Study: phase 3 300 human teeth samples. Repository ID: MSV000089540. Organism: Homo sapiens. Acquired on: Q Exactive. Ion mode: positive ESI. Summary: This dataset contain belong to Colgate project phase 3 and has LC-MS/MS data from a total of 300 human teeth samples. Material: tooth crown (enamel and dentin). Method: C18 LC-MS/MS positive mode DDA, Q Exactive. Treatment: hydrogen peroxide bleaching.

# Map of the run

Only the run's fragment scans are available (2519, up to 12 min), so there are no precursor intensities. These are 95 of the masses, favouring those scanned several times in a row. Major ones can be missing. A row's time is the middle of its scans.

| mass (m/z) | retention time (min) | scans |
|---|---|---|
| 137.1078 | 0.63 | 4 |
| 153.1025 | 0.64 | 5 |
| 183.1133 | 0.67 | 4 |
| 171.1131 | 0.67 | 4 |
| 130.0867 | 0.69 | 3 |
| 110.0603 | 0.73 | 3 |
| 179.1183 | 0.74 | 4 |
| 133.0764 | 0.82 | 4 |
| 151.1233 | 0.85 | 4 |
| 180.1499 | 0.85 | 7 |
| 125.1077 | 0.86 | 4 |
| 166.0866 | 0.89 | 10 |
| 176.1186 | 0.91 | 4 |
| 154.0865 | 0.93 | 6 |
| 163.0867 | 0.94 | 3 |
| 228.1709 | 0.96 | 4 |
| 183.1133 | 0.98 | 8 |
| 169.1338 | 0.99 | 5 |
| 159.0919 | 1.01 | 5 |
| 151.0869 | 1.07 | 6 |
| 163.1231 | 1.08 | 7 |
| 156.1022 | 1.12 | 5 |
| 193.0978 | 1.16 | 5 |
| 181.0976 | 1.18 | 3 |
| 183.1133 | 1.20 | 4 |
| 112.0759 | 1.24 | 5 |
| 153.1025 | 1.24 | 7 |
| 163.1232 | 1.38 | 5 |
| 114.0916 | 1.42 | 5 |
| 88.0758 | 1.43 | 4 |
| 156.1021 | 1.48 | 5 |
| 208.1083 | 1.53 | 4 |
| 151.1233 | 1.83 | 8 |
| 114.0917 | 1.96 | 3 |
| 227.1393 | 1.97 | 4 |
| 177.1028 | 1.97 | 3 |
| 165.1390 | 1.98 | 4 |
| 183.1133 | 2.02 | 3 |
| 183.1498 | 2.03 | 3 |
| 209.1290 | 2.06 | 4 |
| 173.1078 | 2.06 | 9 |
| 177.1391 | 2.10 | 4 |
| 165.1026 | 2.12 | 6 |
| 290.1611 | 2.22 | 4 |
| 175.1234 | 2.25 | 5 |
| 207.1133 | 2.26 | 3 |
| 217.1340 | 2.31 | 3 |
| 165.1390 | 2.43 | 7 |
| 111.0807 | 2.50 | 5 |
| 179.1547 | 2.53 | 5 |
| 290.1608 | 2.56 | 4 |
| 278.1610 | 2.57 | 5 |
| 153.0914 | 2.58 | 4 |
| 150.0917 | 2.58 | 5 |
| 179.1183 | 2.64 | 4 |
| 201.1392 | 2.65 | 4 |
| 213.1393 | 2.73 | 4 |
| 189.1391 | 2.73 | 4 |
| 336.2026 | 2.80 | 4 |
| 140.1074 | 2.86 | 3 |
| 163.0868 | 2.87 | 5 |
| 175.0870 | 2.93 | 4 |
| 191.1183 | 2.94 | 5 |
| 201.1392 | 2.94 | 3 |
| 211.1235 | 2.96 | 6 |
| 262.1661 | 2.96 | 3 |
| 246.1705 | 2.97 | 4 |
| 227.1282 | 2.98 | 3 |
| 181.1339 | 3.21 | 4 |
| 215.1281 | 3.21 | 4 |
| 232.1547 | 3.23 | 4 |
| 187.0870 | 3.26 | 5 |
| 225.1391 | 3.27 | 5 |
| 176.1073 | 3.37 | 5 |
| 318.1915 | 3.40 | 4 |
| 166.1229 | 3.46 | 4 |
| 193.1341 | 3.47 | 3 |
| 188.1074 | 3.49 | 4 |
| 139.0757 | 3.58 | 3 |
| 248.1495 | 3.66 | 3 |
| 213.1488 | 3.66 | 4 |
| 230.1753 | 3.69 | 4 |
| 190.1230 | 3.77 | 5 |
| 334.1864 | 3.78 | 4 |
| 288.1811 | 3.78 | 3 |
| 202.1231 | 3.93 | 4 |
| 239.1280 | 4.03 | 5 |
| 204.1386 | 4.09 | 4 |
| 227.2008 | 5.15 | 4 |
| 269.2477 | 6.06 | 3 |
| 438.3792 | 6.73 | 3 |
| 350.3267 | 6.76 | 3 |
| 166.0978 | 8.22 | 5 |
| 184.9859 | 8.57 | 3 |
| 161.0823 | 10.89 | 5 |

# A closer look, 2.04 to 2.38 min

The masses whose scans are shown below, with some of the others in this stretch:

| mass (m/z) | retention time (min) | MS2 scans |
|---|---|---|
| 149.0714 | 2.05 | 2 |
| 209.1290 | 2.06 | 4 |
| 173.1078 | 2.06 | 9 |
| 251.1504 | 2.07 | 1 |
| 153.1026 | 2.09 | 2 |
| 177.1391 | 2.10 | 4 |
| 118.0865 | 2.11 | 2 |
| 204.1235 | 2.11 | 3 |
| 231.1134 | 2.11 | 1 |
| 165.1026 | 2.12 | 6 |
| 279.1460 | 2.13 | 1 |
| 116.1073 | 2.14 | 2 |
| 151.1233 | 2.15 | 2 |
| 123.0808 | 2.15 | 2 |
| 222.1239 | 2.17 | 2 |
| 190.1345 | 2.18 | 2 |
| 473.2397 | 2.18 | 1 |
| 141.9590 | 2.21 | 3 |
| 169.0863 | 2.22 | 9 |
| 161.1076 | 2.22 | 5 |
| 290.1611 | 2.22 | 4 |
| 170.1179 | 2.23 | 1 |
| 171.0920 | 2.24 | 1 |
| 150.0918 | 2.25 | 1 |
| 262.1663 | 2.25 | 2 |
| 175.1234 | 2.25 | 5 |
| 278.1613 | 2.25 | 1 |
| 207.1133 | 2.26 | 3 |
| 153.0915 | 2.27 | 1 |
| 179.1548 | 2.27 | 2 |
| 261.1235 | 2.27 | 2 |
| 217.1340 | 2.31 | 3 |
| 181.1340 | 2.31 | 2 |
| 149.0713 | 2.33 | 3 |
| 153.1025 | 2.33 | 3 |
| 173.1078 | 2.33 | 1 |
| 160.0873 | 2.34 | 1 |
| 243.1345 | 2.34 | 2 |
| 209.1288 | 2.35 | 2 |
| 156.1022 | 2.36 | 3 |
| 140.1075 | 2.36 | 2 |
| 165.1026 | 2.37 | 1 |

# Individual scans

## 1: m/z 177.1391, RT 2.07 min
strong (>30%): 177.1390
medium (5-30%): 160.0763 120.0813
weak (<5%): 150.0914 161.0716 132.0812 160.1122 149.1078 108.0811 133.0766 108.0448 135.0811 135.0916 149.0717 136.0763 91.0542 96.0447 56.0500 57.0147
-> Best ion formula, uncertain: C11H17N2+. Estimated probability 0.52.
Assigned peaks: 56.0500: C3H6N+ loss of C8H11N; 91.0542: C7H7+ loss of C4H10N2; 108.0811: C7H10N+ loss of C4H7N; 120.0813: C8H10N+ loss of C3H7N; 132.0812: C9H10N+ loss of C2H7N; 133.0766: C8H9N2+ loss of C3H8; 135.0916: C8H11N2+ loss of C3H6; 149.1078: C9H13N2+ loss of C2H4; 160.1122: C11H14N+ loss of NH3; 177.1390: C11H17N2+ precursor

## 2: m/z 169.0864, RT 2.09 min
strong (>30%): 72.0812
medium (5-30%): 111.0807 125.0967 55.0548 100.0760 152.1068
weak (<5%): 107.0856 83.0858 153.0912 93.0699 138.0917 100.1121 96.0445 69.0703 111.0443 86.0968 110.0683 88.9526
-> The ion is C9H13O3+. This scan alone may not settle the call. Some main peaks are unassigned, so the spectrum may be mixed.

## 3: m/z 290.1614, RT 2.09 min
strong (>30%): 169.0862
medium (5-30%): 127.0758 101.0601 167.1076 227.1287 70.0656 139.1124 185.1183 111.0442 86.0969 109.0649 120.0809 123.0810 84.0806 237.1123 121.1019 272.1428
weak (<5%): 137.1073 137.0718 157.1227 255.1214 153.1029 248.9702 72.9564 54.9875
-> Likely formula C13H20O6 ([M+NH4]+, ion C13H24NO6+). Estimated probability 0.90.
Candidates for C13H20O6 [M+NH4]+, with the chance of each: 6,8-dioxotridecanedioic acid, O=C(O)CCCCC(=O)CC(=O)CCCCC(=O)O: 5%; CCC1CC(=O)OC(C)CC(=O)OC(C)CC(=O)O1: 3%; CC(C)(CC(=O)CC(=O)CC(C)(C)C(=O)O)C(=O)O (in silico): 3%; other: 89%
Assigned peaks: 101.0601: C5H9O2+ loss of C8H15NO4; 109.0649: C7H9O+ loss of C6H15NO5; 111.0442: C6H7O2+ loss of C7H17NO4; 121.1019: C9H13+ loss of C4H11NO6; 123.0810: C8H11O+ loss of C5H13NO5; 127.0758: C7H11O2+ loss of C6H13NO4; 139.1124: C9H15O+ loss of C4H9NO5; 157.1227: C9H17O2+ loss of C4H7NO4; 167.1076: C10H15O2+ loss of C3H9NO4; 169.0862: C9H13O3+ loss of C4H11NO3; 185.1183: C10H17O3+ loss of C3H7NO3; 227.1287: C12H19O4+ loss of CH5NO2; 237.1123: C13H17O4+ loss of 2 H2O + NH3

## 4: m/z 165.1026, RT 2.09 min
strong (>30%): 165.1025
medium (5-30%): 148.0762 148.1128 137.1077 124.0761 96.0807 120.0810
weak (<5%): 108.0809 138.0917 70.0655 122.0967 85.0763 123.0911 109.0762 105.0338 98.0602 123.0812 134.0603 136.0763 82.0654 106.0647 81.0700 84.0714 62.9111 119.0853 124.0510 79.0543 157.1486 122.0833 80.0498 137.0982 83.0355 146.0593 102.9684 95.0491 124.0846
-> Best ion formula, uncertain: C9H13N2O+. Estimated probability 0.74.
Assigned peaks: 70.0655: C4H8N+ loss of C5H5NO; 79.0543: C6H7+ loss of C3H6N2O; 80.0498: C5H6N+ loss of C4H7NO; 81.0700: C6H9+ loss of C3H4N2O; 82.0654: C5H8N+ loss of C4H5NO; 85.0763: C4H9N2+ loss of C5H4O; 95.0491: C6H7O+ loss of C3H6N2; 96.0807: C6H10N+ loss of C3H3NO; 98.0602: C5H8NO+ loss of C4H5N; 105.0338: C7H5O+ loss of C2H8N2; 106.0647: C7H8N+ loss of C2H5NO; 108.0809: C7H10N+ loss of C2H3NO; 109.0762: C6H9N2+ loss of C3H4O; 120.0810: C8H10N+ loss of CH3NO; 122.0967: C8H12N+ loss of HNCO; 123.0812: C8H11O+ loss of CH2N2; 123.0911: C7H11N2+ loss of C2H2O; 124.0761: C7H10NO+ loss of C2H3N; 134.0603: C8H8NO+ loss of CH5N; 136.0763: C8H10NO+ loss of CH3N; 137.1077: C8H13N2+ loss of CO; 138.0917: C8H12NO+ loss of HCN; 148.0762: C9H10NO+ loss of NH3; 165.1025: C9H13N2O+ precursor

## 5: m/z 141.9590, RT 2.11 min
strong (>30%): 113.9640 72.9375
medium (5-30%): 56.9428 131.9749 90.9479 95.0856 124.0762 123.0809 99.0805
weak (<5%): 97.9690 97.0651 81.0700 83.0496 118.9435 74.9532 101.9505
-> Reads as iron adduct ion (FeC3H4NO2+). Estimated probability 0.97.

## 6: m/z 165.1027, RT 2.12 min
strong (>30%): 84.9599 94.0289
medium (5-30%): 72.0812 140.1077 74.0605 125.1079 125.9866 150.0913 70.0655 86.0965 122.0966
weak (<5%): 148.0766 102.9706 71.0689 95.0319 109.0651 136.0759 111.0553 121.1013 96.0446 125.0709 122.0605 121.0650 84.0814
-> Best ion formula, uncertain: C9H13N2O+. Estimated probability 0.75.
Assigned peaks: 70.0655: C4H8N+ loss of C5H5NO; 72.0812: C4H10N+ loss of C5H3NO; 74.0605: C3H8NO+ loss of C6H5N; 94.0289: C5H4NO+ loss of C4H9N; 122.0966: C8H12N+ loss of HNCO; 148.0766: C9H10NO+ loss of NH3

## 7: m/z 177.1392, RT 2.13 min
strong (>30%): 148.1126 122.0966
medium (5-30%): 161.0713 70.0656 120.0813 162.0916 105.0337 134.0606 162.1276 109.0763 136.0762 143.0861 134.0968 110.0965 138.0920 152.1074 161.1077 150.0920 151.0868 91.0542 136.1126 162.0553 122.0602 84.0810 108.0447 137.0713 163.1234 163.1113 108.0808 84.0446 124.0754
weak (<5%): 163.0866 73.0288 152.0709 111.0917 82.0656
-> Best ion formula, uncertain: C11H17N2+. Estimated probability 0.75.
Assigned peaks: 70.0656: C4H8N+ loss of C7H9N; 82.0656: C5H8N+ loss of C6H9N; 84.0810: C5H10N+ loss of C6H7N; 91.0542: C7H7+ loss of C4H10N2; 108.0808: C7H10N+ loss of C4H7N; 109.0763: C6H9N2+ loss of C5H8; 110.0965: C7H12N+ loss of C4H5N; 111.0917: C6H11N2+ loss of C5H6; 120.0813: C8H10N+ loss of C3H7N; 122.0966: C8H12N+ loss of C3H5N; 134.0968: C9H12N+ loss of C2H5N; 136.1126: C9H14N+ loss of C2H3N; 148.1126: C10H14N+ loss of CH3N; 161.1077: C10H13N2+ loss of CH4; 163.1234: C10H15N2+ loss of CH2

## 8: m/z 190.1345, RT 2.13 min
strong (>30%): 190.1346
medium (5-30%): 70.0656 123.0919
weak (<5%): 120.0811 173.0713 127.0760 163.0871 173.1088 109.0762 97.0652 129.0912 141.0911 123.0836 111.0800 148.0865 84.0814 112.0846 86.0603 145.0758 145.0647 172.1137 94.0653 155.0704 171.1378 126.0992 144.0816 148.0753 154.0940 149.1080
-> Likely formula C11H15N3 ([M+H]+, ion C11H16N3+). This scan alone may not settle the call. Estimated probability 0.73.
Assigned peaks: 70.0656: C4H8N+ loss of C7H8N2; 84.0814: C5H10N+ loss of C6H6N2; 94.0653: C6H8N+ loss of C5H8N2; 109.0762: C6H9N2+ loss of C5H7N; 120.0811: C8H10N+ loss of C3H6N2; 123.0919: C7H11N2+ loss of C4H5N; 144.0816: C10H10N+ loss of CH6N2; 145.0758: C9H9N2+ loss of C2H7N; 148.0865: C8H10N3+ loss of C3H6; 149.1080: C9H13N2+ loss of C2H3N; 173.1088: C11H13N2+ loss of NH3; 190.1346: C11H16N3+ precursor

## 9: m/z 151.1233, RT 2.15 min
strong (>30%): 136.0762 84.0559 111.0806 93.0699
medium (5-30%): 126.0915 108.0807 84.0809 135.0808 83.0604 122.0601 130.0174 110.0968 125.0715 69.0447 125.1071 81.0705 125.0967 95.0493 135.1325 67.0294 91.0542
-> The ion is C9H15N2+. This scan alone may not settle the call. Some main peaks are unassigned, so the spectrum may be mixed.

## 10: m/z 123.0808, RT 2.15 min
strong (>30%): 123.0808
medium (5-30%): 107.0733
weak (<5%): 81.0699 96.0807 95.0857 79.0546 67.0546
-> Likely formula C8H10O ([M+H]+, ion C8H11O+).

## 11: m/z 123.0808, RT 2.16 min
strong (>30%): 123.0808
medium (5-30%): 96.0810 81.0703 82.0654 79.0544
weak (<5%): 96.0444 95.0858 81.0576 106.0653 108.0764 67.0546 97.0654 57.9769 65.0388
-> Likely formula C8H10O ([M+H]+, ion C8H11O+).

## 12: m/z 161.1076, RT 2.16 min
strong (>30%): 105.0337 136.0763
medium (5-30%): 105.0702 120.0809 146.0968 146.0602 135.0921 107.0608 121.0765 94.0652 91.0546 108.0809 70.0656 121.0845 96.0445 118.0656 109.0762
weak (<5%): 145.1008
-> Best ion formula, uncertain: C10H13N2+. This scan alone may not settle the call. Some main peaks are unassigned, so the spectrum may be mixed.

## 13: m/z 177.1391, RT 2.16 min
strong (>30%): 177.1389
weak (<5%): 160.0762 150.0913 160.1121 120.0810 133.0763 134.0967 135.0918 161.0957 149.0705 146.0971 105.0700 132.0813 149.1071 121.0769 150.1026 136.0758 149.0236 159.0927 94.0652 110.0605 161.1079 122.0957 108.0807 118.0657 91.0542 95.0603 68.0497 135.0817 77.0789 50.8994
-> Likely formula C11H16N2 ([M+H]+, ion C11H17N2+). Estimated probability 0.76.
Assigned peaks: 68.0497: C4H6N+ loss of C7H11N; 91.0542: C7H7+ loss of C4H10N2; 94.0652: C6H8N+ loss of C5H9N; 95.0603: C5H7N2+ loss of C6H10; 105.0700: C8H9+ loss of C3H8N2; 108.0807: C7H10N+ loss of C4H7N; 118.0657: C8H8N+ loss of C3H9N; 120.0810: C8H10N+ loss of C3H7N; 121.0769: C7H9N2+ loss of C4H8; 132.0813: C9H10N+ loss of C2H7N; 133.0763: C8H9N2+ loss of C3H8; 134.0967: C9H12N+ loss of C2H5N; 135.0918: C8H11N2+ loss of C3H6; 146.0971: C10H12N+ loss of CH5N; 149.1071: C9H13N2+ loss of C2H4; 160.1121: C11H14N+ loss of NH3; 161.1079: C10H13N2+ loss of CH4; 177.1389: C11H17N2+ precursor

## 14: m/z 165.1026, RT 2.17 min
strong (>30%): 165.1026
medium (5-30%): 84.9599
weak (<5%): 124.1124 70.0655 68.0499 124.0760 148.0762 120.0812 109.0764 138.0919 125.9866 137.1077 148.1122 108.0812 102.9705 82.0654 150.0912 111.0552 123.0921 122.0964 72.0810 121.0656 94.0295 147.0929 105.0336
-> Best ion formula, uncertain: C9H13N2O+.

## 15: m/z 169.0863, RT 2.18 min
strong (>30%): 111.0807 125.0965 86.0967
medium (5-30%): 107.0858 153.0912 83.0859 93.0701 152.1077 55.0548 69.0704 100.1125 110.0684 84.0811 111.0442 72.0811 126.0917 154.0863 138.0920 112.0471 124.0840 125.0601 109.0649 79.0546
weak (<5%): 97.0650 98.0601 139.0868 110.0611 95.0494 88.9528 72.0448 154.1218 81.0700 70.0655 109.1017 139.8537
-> Neutral losses: CO2 to 125.0965, C3H2O3 to 83.0859. Fragments with one fitting formula: 125.0965 C8H13O+, 125.0601 C7H9O2+, 111.0807 C7H11O+, 111.0442 C6H7O2+, 109.0649 C7H9O+, 107.0858 C8H11+, 93.0701 C7H9+, 83.0859 C6H11+, 79.0546 C6H7+, 69.0704 C5H9+, 55.0548 C4H7+.

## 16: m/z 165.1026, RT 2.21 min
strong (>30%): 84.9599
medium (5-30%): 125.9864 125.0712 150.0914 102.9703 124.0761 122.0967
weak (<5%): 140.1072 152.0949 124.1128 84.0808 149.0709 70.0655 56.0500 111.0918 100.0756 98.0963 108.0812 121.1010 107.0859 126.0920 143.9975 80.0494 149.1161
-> Best ion formula, uncertain: C9H13N2O+. This scan alone may not settle the call. Some main peaks are unassigned, so the spectrum may be mixed.

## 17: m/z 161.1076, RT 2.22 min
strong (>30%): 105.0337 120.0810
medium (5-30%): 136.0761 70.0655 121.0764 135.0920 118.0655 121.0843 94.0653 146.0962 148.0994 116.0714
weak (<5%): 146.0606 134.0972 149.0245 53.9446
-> Best ion formula, uncertain: C10H13N2+. Some main peaks are unassigned, so the spectrum may be mixed.

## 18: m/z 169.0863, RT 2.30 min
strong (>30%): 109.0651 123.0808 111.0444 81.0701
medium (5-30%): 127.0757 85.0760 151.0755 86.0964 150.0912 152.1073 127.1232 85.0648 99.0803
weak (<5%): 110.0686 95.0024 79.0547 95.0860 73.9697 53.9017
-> The ion is C9H13O3+. Estimated probability 1.00.
Assigned peaks: 81.0701: C6H9+ loss of C3H4O3; 85.0648: C5H9O+ loss of C4H4O2; 99.0803: C6H11O+ loss of C3H2O2; 109.0651: C7H9O+ loss of C2H4O2; 111.0444: C6H7O2+ loss of C3H6O; 123.0808: C8H11O+ loss of CH2O2; 127.0757: C7H11O2+ loss of C2H2O; 151.0755: C9H11O2+ loss of H2O

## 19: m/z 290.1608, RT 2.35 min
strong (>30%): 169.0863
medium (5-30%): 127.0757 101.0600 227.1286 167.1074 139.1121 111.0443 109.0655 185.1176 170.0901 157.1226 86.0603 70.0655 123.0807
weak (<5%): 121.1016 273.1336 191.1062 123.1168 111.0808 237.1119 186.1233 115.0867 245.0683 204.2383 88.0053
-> Likely formula C13H20O6 ([M+NH4]+, ion C13H24NO6+). Estimated probability 0.92.
Candidates for C13H20O6 [M+NH4]+, with the chance of each: 6,8-dioxotridecanedioic acid, O=C(O)CCCCC(=O)CC(=O)CCCCC(=O)O: 5%; CCC1CC(=O)OC(C)CC(=O)OC(C)CC(=O)O1: 3%; CC(C)(CC(=O)CC(=O)CC(C)(C)C(=O)O)C(=O)O (in silico): 3%; other: 89%
Assigned peaks: 101.0600: C5H9O2+ loss of C8H15NO4; 109.0655: C7H9O+ loss of C6H15NO5; 111.0443: C6H7O2+ loss of C7H17NO4; 121.1016: C9H13+ loss of C4H11NO6; 123.0807: C8H11O+ loss of C5H13NO5; 127.0757: C7H11O2+ loss of C6H13NO4; 139.1121: C9H15O+ loss of C4H9NO5; 157.1226: C9H17O2+ loss of C4H7NO4; 167.1074: C10H15O2+ loss of C3H9NO4; 169.0863: C9H13O3+ loss of C4H11NO3; 185.1176: C10H17O3+ loss of C3H7NO3; 227.1286: C12H19O4+ loss of CH5NO2

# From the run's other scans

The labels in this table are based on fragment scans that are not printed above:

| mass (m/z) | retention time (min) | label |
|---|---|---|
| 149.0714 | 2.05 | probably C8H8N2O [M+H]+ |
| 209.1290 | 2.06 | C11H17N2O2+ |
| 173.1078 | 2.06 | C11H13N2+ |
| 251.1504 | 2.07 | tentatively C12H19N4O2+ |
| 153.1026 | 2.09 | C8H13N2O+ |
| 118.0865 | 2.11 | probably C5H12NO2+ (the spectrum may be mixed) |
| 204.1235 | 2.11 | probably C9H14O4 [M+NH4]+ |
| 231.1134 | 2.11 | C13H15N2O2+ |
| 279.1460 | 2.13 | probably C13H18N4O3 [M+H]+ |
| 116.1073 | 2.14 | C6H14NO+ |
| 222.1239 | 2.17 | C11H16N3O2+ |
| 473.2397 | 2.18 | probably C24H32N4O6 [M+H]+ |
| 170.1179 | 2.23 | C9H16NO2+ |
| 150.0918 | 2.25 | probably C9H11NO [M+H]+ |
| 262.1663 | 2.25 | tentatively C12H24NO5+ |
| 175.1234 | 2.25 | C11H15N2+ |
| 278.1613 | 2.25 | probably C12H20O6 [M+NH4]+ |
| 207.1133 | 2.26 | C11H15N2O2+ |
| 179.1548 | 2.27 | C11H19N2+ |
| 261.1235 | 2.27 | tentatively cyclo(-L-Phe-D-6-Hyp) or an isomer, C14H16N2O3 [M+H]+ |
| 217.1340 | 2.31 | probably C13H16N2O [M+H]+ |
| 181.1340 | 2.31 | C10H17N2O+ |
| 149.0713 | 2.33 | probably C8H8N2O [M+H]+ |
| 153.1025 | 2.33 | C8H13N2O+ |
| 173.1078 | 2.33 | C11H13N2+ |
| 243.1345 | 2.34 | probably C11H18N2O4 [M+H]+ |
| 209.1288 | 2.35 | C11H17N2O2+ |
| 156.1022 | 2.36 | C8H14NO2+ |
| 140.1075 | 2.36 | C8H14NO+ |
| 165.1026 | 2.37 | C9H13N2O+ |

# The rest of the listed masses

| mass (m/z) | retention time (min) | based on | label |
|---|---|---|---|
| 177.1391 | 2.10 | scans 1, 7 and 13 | probably C11H16N2 [M+H]+ |
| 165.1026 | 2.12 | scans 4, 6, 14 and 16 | tentatively C9H13N2O+ |
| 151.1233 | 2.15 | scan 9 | probably C9H15N2+ (the spectrum may be mixed) |
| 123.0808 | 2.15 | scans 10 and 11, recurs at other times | probably C8H10O [M+H]+ (perhaps background, or a peak's tail) |
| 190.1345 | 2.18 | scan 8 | probably C11H15N3 [M+H]+ |
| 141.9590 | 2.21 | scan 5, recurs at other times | probably an iron adduct ion (perhaps background, or a peak's tail) |
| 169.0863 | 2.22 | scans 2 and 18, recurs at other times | probably C9H13O3+ (the spectrum may be mixed) (perhaps background, or a peak's tail) |
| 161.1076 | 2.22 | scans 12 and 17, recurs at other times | tentatively C10H13N2+ (the spectrum may be mixed) (perhaps background, or a peak's tail) |
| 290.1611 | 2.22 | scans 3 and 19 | probably C13H20O6 [M+NH4]+ |
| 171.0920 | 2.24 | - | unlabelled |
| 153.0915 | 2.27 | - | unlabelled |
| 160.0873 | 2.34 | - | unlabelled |